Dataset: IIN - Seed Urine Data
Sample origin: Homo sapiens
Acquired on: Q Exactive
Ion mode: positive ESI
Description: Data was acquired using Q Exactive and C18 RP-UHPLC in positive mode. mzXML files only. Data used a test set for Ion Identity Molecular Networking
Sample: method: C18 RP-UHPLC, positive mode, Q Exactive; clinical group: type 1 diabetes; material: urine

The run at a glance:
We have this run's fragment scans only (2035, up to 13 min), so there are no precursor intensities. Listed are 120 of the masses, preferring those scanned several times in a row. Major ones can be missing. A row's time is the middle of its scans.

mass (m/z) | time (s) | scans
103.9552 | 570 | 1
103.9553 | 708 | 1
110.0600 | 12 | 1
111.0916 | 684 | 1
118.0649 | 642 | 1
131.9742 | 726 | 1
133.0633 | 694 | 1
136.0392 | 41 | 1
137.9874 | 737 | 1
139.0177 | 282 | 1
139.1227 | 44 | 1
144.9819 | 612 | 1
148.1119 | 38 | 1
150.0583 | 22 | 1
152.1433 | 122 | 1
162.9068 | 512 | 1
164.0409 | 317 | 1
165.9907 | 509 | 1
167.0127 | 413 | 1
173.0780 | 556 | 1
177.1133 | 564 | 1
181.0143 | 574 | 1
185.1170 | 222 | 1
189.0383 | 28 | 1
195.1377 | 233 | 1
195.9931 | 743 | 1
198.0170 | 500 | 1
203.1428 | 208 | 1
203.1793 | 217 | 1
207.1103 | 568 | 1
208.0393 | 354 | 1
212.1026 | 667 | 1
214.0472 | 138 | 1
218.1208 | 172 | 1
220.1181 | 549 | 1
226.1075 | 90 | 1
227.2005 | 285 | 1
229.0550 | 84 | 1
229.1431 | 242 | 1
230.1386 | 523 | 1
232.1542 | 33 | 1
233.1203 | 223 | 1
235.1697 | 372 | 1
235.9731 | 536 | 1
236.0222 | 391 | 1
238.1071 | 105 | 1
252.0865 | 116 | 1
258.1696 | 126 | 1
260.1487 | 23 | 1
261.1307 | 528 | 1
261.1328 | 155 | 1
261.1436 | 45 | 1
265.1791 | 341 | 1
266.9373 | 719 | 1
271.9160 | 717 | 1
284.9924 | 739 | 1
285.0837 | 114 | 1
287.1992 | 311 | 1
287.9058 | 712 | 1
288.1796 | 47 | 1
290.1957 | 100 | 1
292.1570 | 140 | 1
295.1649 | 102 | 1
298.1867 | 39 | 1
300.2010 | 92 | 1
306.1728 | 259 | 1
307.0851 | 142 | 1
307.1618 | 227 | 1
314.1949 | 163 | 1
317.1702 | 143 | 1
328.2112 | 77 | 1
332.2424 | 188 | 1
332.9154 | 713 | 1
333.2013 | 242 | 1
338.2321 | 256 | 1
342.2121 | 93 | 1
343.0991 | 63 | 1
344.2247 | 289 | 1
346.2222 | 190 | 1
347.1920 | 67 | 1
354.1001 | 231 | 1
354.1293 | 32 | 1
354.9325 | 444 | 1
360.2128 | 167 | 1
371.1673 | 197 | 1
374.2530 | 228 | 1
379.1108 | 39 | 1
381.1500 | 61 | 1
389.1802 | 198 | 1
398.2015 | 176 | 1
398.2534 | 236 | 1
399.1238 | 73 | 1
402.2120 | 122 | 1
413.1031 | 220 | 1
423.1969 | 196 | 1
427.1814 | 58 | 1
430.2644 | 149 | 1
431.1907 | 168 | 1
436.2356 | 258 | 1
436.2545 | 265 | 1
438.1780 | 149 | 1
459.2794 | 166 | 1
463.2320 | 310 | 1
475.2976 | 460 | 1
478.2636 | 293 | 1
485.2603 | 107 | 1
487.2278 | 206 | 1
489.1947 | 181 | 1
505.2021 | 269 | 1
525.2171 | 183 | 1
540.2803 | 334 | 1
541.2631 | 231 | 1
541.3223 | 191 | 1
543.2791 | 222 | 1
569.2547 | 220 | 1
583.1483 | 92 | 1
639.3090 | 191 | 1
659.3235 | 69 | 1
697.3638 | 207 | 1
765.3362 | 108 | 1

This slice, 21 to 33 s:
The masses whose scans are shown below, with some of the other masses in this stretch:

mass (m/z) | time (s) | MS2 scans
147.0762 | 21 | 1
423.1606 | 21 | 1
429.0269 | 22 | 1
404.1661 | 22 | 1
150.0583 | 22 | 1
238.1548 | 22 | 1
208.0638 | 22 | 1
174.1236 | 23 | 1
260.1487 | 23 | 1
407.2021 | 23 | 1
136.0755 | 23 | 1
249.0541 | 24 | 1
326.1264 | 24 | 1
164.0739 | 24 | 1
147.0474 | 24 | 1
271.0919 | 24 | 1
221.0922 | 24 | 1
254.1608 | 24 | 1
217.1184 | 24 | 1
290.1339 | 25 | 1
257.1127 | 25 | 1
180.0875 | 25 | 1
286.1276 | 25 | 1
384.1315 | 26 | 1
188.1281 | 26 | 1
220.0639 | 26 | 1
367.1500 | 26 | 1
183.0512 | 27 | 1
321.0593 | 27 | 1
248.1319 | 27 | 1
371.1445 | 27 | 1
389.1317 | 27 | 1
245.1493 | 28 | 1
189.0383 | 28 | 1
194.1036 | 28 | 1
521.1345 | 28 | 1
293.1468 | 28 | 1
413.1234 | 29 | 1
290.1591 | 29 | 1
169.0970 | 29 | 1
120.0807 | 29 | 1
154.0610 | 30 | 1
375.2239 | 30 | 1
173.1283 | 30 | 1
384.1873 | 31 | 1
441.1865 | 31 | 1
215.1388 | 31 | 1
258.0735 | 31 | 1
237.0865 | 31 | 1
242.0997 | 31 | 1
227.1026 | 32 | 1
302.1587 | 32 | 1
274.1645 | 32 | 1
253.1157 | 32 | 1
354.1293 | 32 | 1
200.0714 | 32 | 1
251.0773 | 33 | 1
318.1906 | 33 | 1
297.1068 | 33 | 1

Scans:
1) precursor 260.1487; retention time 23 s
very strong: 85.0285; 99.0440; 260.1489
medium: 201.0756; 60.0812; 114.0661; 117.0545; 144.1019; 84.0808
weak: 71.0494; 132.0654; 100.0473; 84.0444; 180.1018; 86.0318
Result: Level 3: CAR 5:1;O | C12H21NO5 | [M+H]+.
Annotated peaks: 260.1489 C12H22NO5+ (precursor); 201.0756 C9H13O5+ loss of C3H9N; 144.1019 C7H14NO2+; 132.0654 C5H10NO3+; 117.0545 C5H9O3+; 99.0440 C5H7O2+; 85.0285 C4H5O2+; 84.0808 C5H10N+; 71.0494 C4H7O+; 60.0812 C3H10N+

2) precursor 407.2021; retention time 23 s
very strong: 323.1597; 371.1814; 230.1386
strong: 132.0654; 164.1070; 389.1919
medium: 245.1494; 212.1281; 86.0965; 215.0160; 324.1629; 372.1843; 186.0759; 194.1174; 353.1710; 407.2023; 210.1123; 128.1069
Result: C17H31N2O9+; most likely C17H30N2O9 as [M+H]+. No structure assigned. Class: Carboxylic acids and derivatives.
Annotated peaks: 407.2023 C17H31N2O9+ (precursor); 389.1919 C17H29N2O8+ loss of H2O; 371.1814 C17H27N2O7+ loss of 2 H2O; 353.1710 C17H25N2O6+ loss of 3 H2O; 323.1597 C16H23N2O5+; 245.1494 C11H21N2O4+; 230.1386 C11H20NO4+; 212.1281 C11H18NO3+; 210.1123 C11H16NO3+; 194.1174 C11H16NO2+; 186.0759 C8H12NO4+; 164.1070 C10H14NO+; 132.0654 C5H10NO3+; 128.1069 C7H14NO+; 86.0965 C5H12N+

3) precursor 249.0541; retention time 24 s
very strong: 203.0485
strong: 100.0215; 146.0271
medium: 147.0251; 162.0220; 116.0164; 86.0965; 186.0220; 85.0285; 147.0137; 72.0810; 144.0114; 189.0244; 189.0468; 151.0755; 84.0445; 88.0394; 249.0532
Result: C8H13N2O5S+; most likely C8H12N2O5S as [M+H]+. No structure assigned.
Annotated peaks: 249.0532 C8H13N2O5S+ (precursor); 203.0485 C7H11N2O3S+ loss of CH2O2; 186.0220 C7H8NO3S+ loss of CH5NO2; 162.0220 C5H8NO3S+ loss of C3H5NO2; 146.0271 C5H8NO2S+; 144.0114 C5H6NO2S+; 116.0164 C4H6NOS+; 100.0215 C4H6NS+; 88.0394 C3H6NO2+; 86.0965 C5H12N+; 85.0285 C4H5O2+; 84.0445 C4H6NO+; 72.0810 C4H10N+
Possible structures for C8H12N2O5S [M+H]+ (probability): CC1(C(=O)O)NC(C(=O)NCC(=O)O)CS1 (in silico) 0.11; O=C(O)CNC(=O)C1CSCC(C(=O)O)N1 (in silico) 0.08; other 0.81

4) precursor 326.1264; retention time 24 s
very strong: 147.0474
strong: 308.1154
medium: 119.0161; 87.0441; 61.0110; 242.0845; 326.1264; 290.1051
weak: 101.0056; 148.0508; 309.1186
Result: C12H24NO7S+; most likely C12H23NO7S as [M+H]+. No structure assigned.
Annotated peaks: 326.1264 C12H24NO7S+ (precursor); 308.1154 C12H22NO6S+ loss of H2O; 290.1051 C12H20NO5S+ loss of 2 H2O; 242.0845 C11H16NO3S+; 147.0474 C6H11O2S+; 119.0161 C4H7O2S+; 87.0441 C4H7O2+; 61.0110 C2H5S+

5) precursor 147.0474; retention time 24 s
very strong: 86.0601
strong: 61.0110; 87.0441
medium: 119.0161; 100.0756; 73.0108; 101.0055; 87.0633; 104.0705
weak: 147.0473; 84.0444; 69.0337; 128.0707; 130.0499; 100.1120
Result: Composition C6H11O2S+; not identified further. Another ion of the same compound would help confirm this. Some main peaks are unassigned, so the spectrum may be mixed.

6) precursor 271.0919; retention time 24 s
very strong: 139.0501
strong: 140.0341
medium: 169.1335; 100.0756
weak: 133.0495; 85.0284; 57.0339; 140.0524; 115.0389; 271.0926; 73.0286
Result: C11H15N2O6+; most likely C11H14N2O6 as [M+H]+. No structure assigned.
Annotated peaks: 271.0926 C11H15N2O6+ (precursor); 140.0341 C6H6NO3+; 139.0501 C6H7N2O2+; 133.0495 C5H9O4+; 100.0756 C5H10NO+
Possible structures for C11H14N2O6 [M+H]+ (probability): 1 Beta-ribofuranosylpyridin-4-one 3-carboxamide, NC(=O)c1cn(C2OC(CO)C(O)C2O)ccc1=O 0.14; NC(=O)c1cccn(C2OC(CO)C(O)C2O)c1=O 0.06; other 0.80

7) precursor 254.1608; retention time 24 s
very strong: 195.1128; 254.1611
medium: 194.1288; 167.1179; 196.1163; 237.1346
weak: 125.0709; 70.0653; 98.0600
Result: Composition C11H20N5O2+; not identified further. Class: Carboxylic acids and derivatives.
Annotated peaks: 254.1611 C11H20N5O2+ (precursor); 237.1346 C11H17N4O2+ loss of NH3; 195.1128 C10H15N2O2+ loss of CH5N3; 194.1288 C10H16N3O+ loss of CH4N2O; 167.1179 C9H15N2O+ loss of C2H5N3O

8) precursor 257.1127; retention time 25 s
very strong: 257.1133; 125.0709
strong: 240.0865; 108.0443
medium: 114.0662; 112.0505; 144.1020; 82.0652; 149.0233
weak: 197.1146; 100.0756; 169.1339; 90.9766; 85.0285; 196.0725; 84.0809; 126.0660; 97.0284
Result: C11H17N2O5+; most likely C11H16N2O5 as [M+H]+. No structure assigned.
Annotated peaks: 257.1133 C11H17N2O5+ (precursor); 240.0865 C11H14NO5+ loss of NH3; 169.1339 C9H17N2O+ loss of C2O4; 149.0233 C8H5O3+; 144.1020 C7H14NO2+; 125.0709 C6H9N2O+; 108.0443 C6H6NO+; 100.0756 C5H10NO+; 97.0284 C5H5O2+; 85.0285 C4H5O2+; 84.0809 C5H10N+; 82.0652 C5H8N+
Possible structures for C11H16N2O5 [M+H]+ (probability): 1-(beta-Ribofuranosyl)-1,4-dihydronicotinamide, NC(=O)C1=CN(C2OC(CO)C(O)C2O)C=CC1 0.45; other 0.55

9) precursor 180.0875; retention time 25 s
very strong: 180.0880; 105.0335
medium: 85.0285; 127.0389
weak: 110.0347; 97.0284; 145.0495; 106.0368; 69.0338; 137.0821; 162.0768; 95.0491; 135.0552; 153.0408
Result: Composition C7H10N5O+; not identified further. This scan alone may not settle the call.

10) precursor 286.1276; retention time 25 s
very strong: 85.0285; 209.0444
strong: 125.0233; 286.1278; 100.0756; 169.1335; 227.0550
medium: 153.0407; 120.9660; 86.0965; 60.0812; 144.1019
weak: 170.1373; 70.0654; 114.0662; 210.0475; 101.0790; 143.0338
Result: C13H20NO6+; most likely C13H19NO6 as [M+H]+. No structure assigned.
Annotated peaks: 286.1278 C13H20NO6+ (precursor); 227.0550 C10H11O6+ loss of C3H9N; 209.0444 C10H9O5+; 144.1019 C7H14NO2+; 125.0233 C6H5O3+; 100.0756 C5H10NO+; 86.0965 C5H12N+; 85.0285 C4H5O2+; 70.0654 C4H8N+; 60.0812 C3H10N+
Possible structures for C13H19NO6 [M+H]+ (probability): 5-hydroxymethyl-2-furoylcarnitine, C[N+](C)(C)CC(CC(=O)[O-])OC(=O)c1ccc(CO)o1 0.51; C=C(C(=C)C(=O)OC(CC(=O)[O-])C[N+](C)(C)C)C(=O)O 0.06; other 0.43

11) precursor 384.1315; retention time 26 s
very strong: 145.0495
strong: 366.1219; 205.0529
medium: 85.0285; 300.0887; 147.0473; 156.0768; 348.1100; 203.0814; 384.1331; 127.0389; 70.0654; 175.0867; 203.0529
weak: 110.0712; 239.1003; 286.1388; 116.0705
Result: Losses from the precursor: H2O to 366.1219. Small ions: 156.0768 C6H10N3O2+, 145.0495 C6H9O4+, 127.0389 C6H7O3+, 85.0285 C4H5O2+, 70.0654 C4H8N+. Ranked ion formulas (unconfirmed): C17H23ClN3O5+ 0.17. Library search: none.

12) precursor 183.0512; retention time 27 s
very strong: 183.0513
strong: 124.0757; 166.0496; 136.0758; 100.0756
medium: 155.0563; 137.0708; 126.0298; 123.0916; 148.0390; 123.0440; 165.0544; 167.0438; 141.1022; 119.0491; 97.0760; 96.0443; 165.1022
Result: C6H7N4O3+; most likely C6H6N4O3 as [M+H]+. No structure assigned.

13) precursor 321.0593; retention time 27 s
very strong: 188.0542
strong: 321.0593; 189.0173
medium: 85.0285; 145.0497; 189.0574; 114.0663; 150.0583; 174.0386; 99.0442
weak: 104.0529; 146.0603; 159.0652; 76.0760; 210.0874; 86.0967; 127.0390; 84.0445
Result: Losses from the precursor: C5H8O4 to 189.0173. Small ions: 145.0497 C6H9O4+, 114.0663 C4H8N3O+, 99.0442 C5H7O2+, 85.0285 C4H5O2+. Ranked ion formulas (unconfirmed): C9H14N4O7P+ 0.16. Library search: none.

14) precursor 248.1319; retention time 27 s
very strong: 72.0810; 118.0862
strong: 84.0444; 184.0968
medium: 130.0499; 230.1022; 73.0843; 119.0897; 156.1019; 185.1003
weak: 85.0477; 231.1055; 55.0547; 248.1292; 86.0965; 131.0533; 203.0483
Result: Tentatively gamma-glutamylvaline, CC(C)C(NC(=O)CCC(N)C(=O)O)C(=O)O (C10H18N2O5, [M+H]+). Class: Carboxylic acids and derivatives. The selected precursor is its M+1 isotope peak.

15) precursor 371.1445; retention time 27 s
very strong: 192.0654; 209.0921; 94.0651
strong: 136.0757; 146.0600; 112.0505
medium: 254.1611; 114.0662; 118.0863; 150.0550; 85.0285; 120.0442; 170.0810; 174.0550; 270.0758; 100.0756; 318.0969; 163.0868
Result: Tentatively NC(CC(=O)c1ccccc1NC1OC(CO)C(O)C(O)C1O)C(=O)O (C16H22N2O8, [M+H]+). Class: Organooxygen compounds.
Annotated peaks: 318.0969 C16H16NO6+ loss of 2 H2O + NH3; 270.0758 C15H12NO4+; 209.0921 C10H13N2O3+; 192.0654 C10H10NO3+; 174.0550 C10H8NO2+; 170.0810 C8H12NO3+; 163.0868 C9H11N2O+; 150.0550 C8H8NO2+; 146.0600 C9H8NO+; 136.0757 C8H10NO+; 120.0442 C7H6NO+; 118.0863 C5H12NO2+; 100.0756 C5H10NO+; 94.0651 C6H8N+; 85.0285 C4H5O2+
Possible structures for C16H22N2O8 [M+H]+ (probability): NC(CC(=O)c1ccccc1NC1OC(CO)C(O)C(O)C1O)C(=O)O 0.60; other 0.40

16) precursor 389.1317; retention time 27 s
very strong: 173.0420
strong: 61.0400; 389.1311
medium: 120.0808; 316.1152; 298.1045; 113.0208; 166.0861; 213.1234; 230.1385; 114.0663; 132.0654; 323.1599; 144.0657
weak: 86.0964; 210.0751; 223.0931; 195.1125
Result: Best ion formula, uncertain: C17H22N2NaO7+.
Annotated peaks: 389.1311 C17H22N2NaO7+ (precursor); 316.1152 C15H19NNaO5+ loss of C2H3NO2; 298.1045 C15H17NNaO4+ loss of C2H5NO3; 230.1385 C11H20NO4+; 213.1234 C10H17N2O3+; 210.0751 C10H12NO4+; 195.1125 C10H15N2O2+; 173.0420 C5H10NaO5+; 166.0861 C9H12NO2+; 144.0657 C6H10NO3+; 132.0654 C5H10NO3+; 120.0808 C8H10N+; 113.0208 C3H6NaO3+; 86.0964 C5H12N+
Possible structures for C17H22N2O7 [M+Na]+ (probability): O=C(O)C1Cc2c([nH]c3ccccc23)C(C(O)C(O)C(O)C(O)CO)N1 0.49; Tryptophan 2-C-mannoside, NC(Cc1c(C2OC(CO)C(O)C(O)C2O)[nH]c2ccccc12)C(=O)O 0.04; other 0.47

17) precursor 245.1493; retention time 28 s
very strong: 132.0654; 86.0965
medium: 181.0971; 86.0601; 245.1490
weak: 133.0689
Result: Likely CC(C)CC(N)C(=O)N1CC(O)CC1C(=O)O or a close isomer (C11H20N2O4, [M+H]+).
Annotated peaks: 245.1490 C11H21N2O4+ (precursor); 181.0971 C9H13N2O2+; 132.0654 C5H10NO3+; 86.0965 C5H12N+; 86.0601 C4H8NO+

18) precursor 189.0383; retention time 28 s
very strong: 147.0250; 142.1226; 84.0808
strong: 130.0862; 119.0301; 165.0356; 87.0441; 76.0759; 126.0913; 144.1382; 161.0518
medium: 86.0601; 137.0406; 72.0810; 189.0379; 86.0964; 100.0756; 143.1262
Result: Best ion formula, uncertain: C6H6N4NaO2+. Another ion of the same compound would help confirm this. Some main peaks are unassigned, so the spectrum may be mixed.

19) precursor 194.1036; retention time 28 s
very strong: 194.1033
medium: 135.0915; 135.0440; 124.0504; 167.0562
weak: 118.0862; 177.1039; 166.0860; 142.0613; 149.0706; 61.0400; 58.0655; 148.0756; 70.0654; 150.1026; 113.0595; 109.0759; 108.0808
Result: C8H12N5O+; most likely C8H11N5O as [M+H]+. No structure assigned.

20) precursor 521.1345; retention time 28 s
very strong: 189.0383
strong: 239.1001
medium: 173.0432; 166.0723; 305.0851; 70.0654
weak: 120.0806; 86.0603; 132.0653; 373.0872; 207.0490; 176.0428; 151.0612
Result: Small ions: 166.0723 C6H8N5O+, 70.0654 C4H8N+. No formula scored well. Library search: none.

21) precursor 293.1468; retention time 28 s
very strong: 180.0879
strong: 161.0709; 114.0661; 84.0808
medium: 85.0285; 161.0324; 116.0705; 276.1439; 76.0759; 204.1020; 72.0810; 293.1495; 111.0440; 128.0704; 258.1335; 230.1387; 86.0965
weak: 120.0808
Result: Small ions: 128.0704 C6H10NO2+, 116.0705 C5H10NO2+, 114.0661 C4H8N3O+, 111.0440 C6H7O2+, 86.0965 C5H12N+, 85.0285 C4H5O2+, 84.0808 C5H10N+, 76.0759 C3H10NO+, 72.0810 C4H10N+. No formula scored well. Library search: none.

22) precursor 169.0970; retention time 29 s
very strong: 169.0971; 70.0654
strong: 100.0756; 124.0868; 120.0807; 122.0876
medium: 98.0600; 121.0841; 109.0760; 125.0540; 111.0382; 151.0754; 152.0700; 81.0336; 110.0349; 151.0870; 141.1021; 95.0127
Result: C8H13N2O2+; most likely C8H12N2O2 as [M+H]+. No structure assigned.
Annotated peaks: 169.0971 C8H13N2O2+ (precursor); 152.0700 C8H10NO2+ loss of NH3; 151.0870 C8H11N2O+ loss of H2O; 141.1021 C7H13N2O+ loss of CO; 109.0760 C6H9N2+ loss of C2H4O2; 100.0756 C5H10NO+ loss of C3H3NO; 98.0600 C5H8NO+ loss of C3H5NO; 95.0127 C5H3O2+ loss of C3H10N2; 81.0336 C5H5O+ loss of C3H8N2O; 70.0654 C4H8N+ loss of C4H5NO2
Possible structures for C8H12N2O2 [M+H]+ (probability): Cyclo(-Ala-Pro), CC1N=C(O)C2CCCN2C1=O 0.35; other 0.65

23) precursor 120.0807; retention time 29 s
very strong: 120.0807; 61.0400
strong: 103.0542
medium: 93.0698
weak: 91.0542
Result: Composition C8H10N+; not identified further.

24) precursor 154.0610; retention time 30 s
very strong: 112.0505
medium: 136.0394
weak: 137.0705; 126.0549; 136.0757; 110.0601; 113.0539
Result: C6H8N3O2+; most likely C6H7N3O2 as [M+H]+. No structure assigned.
Annotated peaks: 112.0505 C4H6N3O+ loss of C2H2O
Possible structures for C6H7N3O2 [M+H]+ (probability): N-(2-oxo-1H-pyrimidin-6-yl)acetamide, CC(=O)Nc1ccnc(=O)[nH]1 0.48; other 0.52

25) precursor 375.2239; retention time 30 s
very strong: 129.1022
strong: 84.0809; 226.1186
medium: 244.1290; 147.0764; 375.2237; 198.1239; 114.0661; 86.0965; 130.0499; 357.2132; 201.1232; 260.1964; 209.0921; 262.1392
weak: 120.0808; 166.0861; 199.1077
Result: [M+H]+ of C16H30N4O6; a weak lead is Leu-Lys-Asp, CC(C)CC(N)C(=O)NC(CCCCN)C(=O)NC(CC(=O)O)C(=O)O or something close to it.
Annotated peaks: 375.2237 C16H31N4O6+ (precursor); 357.2132 C16H29N4O5+ loss of H2O; 262.1392 C10H20N3O5+; 260.1964 C12H26N3O3+; 244.1290 C10H18N3O4+; 226.1186 C10H16N3O3+; 201.1232 C9H17N2O3+; 199.1077 C9H15N2O3+; 198.1239 C9H16N3O2+; 166.0861 C9H12NO2+; 147.0764 C5H11N2O3+; 130.0499 C5H8NO3+; 129.1022 C6H13N2O+; 120.0808 C8H10N+; 114.0661 C4H8N3O+; 86.0965 C5H12N+; 84.0809 C5H10N+

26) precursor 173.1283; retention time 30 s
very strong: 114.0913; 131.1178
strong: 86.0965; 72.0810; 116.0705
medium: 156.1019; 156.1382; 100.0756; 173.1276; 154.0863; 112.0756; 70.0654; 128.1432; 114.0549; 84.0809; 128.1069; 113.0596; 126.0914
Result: Composition C8H17N2O2+; not identified further. Class: Carboxylic acids and derivatives.
Annotated peaks: 173.1276 C8H17N2O2+ (precursor); 156.1019 C8H14NO2+ loss of NH3; 131.1178 C6H15N2O+ loss of C2H2O; 128.1069 C7H14NO+ loss of CH3NO; 126.0914 C7H12NO+ loss of CH5NO; 116.0705 C5H10NO2+ loss of C3H7N; 114.0913 C6H12NO+ loss of C2H5NO; 114.0549 C5H8NO2+ loss of C3H9N; 113.0596 C6H9O2+ loss of C2H8N2; 112.0756 C6H10NO+ loss of C2H7NO; 100.0756 C5H10NO+ loss of C3H7NO; 86.0965 C5H12N+ loss of C3H5NO2; 84.0809 C5H10N+ loss of C3H7NO2; 72.0810 C4H10N+; 70.0654 C4H8N+

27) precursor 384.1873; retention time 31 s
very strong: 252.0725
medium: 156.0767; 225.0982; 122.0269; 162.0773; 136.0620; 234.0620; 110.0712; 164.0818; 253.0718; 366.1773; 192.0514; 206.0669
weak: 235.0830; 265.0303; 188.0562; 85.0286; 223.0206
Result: Best ion formula, uncertain: C16H26N5O6+.
Annotated peaks: 366.1773 C16H24N5O5+ loss of H2O; 253.0718 C13H9N4O2+; 252.0725 C9H10N5O4+; 235.0830 C10H11N4O3+; 225.0982 C9H13N4O3+; 206.0669 C8H8N5O2+; 192.0514 C7H6N5O2+; 164.0818 C8H10N3O+; 162.0773 C7H8N5+; 156.0767 C6H10N3O2+; 136.0620 C5H6N5+; 110.0712 C5H8N3+

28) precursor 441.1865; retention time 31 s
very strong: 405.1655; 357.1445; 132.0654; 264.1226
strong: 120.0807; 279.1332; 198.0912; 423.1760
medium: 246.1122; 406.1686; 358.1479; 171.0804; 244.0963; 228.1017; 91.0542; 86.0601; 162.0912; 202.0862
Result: C20H29N2O9+; most likely C20H28N2O9 as [M+H]+. No structure assigned. Class: Carboxylic acids and derivatives.
Annotated peaks: 423.1760 C20H27N2O8+ loss of H2O; 405.1655 C20H25N2O7+ loss of 2 H2O; 357.1445 C19H21N2O5+; 279.1332 C14H19N2O4+; 264.1226 C14H18NO4+; 246.1122 C14H16NO3+; 244.0963 C14H14NO3+; 228.1017 C14H14NO2+; 202.0862 C12H12NO2+; 198.0912 C13H12NO+; 171.0804 C12H11O+; 162.0912 C10H12NO+; 132.0654 C5H10NO3+; 120.0807 C8H10N+; 91.0542 C7H7+; 86.0601 C4H8NO+
Possible structures for C20H28N2O9 [M+H]+ (probability): O=C(CNC(Cc1ccccc1)C(=O)N1CC(O)CC1C(=O)O)C(O)C(O)C(O)CO (in silico) 0.19; other 0.81

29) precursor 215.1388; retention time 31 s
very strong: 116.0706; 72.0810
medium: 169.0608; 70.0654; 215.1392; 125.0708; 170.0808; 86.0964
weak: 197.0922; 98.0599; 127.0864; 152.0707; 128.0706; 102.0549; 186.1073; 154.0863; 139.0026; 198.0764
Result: Formula C10H18N2O3, ion [M+H]+. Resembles Valylproline (C1CC(C(=O)O)N(C(=O)C(N)C(C)C)C1) but not peak for peak; possibly an isomer. Class: Organic acids and derivatives > Carboxylic acids and derivatives.
Annotated peaks: 215.1392 C10H19N2O3+ (precursor); 170.0808 C8H12NO3+ loss of C2H7N; 152.0707 C8H10NO2+; 127.0864 C6H11N2O+ loss of C4H8O2; 125.0708 C6H9N2O+ loss of C4H10O2; 116.0706 C5H10NO2+ loss of C5H9NO; 86.0964 C5H12N+; 72.0810 C4H10N+; 70.0654 C4H8N+

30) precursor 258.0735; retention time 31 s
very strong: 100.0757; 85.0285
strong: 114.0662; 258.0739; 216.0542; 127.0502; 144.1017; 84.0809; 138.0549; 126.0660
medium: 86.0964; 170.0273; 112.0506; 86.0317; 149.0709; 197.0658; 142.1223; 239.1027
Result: Best ion formula, uncertain: C12H13NNaO4+. Another ion of the same compound would help confirm this.

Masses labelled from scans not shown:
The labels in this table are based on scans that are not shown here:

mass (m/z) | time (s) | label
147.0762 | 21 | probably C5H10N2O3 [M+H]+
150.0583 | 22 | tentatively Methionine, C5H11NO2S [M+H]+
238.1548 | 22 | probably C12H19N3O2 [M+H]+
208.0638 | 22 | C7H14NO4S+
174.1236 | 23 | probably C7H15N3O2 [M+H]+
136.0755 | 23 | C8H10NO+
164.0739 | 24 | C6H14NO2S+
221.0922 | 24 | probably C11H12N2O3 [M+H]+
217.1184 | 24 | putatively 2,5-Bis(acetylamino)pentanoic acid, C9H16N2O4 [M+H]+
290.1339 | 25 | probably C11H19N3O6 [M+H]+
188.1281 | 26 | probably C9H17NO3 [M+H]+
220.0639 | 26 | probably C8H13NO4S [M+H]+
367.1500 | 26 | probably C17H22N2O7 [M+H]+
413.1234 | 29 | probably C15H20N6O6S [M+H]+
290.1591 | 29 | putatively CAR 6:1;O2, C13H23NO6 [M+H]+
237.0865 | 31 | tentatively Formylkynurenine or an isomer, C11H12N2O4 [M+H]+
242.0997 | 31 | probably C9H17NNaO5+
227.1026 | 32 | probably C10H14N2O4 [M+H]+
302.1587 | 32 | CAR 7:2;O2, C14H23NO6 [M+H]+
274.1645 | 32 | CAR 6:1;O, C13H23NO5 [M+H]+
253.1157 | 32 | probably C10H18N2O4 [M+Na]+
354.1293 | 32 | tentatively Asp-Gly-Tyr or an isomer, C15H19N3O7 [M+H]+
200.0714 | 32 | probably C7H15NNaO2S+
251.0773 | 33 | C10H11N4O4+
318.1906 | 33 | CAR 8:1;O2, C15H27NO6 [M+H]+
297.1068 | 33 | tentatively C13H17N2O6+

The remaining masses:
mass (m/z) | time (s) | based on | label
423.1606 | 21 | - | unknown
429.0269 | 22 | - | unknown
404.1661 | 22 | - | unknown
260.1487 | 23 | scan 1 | CAR 5:1;O, C12H21NO5 [M+H]+
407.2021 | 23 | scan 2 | probably C17H30N2O9 [M+H]+
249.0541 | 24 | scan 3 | probably C8H12N2O5S [M+H]+
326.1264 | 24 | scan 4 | probably C12H23NO7S [M+H]+
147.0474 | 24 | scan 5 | probably C6H11O2S+ (the spectrum may be mixed)
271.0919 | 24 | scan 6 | probably C11H14N2O6 [M+H]+
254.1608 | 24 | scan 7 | C11H20N5O2+
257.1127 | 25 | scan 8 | probably C11H16N2O5 [M+H]+
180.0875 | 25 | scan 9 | probably C7H10N5O+
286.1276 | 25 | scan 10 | probably C13H19NO6 [M+H]+
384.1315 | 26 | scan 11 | unknown
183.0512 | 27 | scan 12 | probably C6H6N4O3 [M+H]+
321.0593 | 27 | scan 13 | unknown
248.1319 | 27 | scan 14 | perhaps an isotope peak of C10H19N2O5+
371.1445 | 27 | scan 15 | tentatively NC(CC(=O)c1ccccc1NC1OC(CO)C(O)C(O)C1O)C(=O)O, C16H22N2O8 [M+H]+
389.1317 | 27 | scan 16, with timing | probably [M+Na]+ of the molecule that gives 367.1500 (C17H22N2O7)
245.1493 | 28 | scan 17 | likely CC(C)CC(N)C(=O)N1CC(O)CC1C(=O)O or an isomer, C11H20N2O4 [M+H]+
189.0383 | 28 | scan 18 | tentatively C6H6N4NaO2+ (the spectrum may be mixed)
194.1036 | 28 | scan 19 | probably C8H11N5O [M+H]+
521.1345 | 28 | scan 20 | unknown
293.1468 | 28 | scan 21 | unknown
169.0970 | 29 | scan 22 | probably C8H12N2O2 [M+H]+
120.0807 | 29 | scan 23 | probably C8H10N+
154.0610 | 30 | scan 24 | probably C6H7N3O2 [M+H]+
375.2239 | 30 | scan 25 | tentatively Leu-Lys-Asp or an isomer, C16H30N4O6 [M+H]+
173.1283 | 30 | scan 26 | C8H17N2O2+
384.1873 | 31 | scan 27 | tentatively C16H26N5O6+
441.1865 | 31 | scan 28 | probably C20H28N2O9 [M+H]+
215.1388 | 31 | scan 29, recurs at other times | tentatively Valylproline or an isomer, C10H18N2O3 [M+H]+ (perhaps background, or a peak's tail)
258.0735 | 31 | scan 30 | tentatively C12H13NNaO4+

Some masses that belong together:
- At 26 s, 2 masses probably come from one molecule, C17H22N2O7: 367.1500 [M+H]+ and 389.1317 [M+Na]+.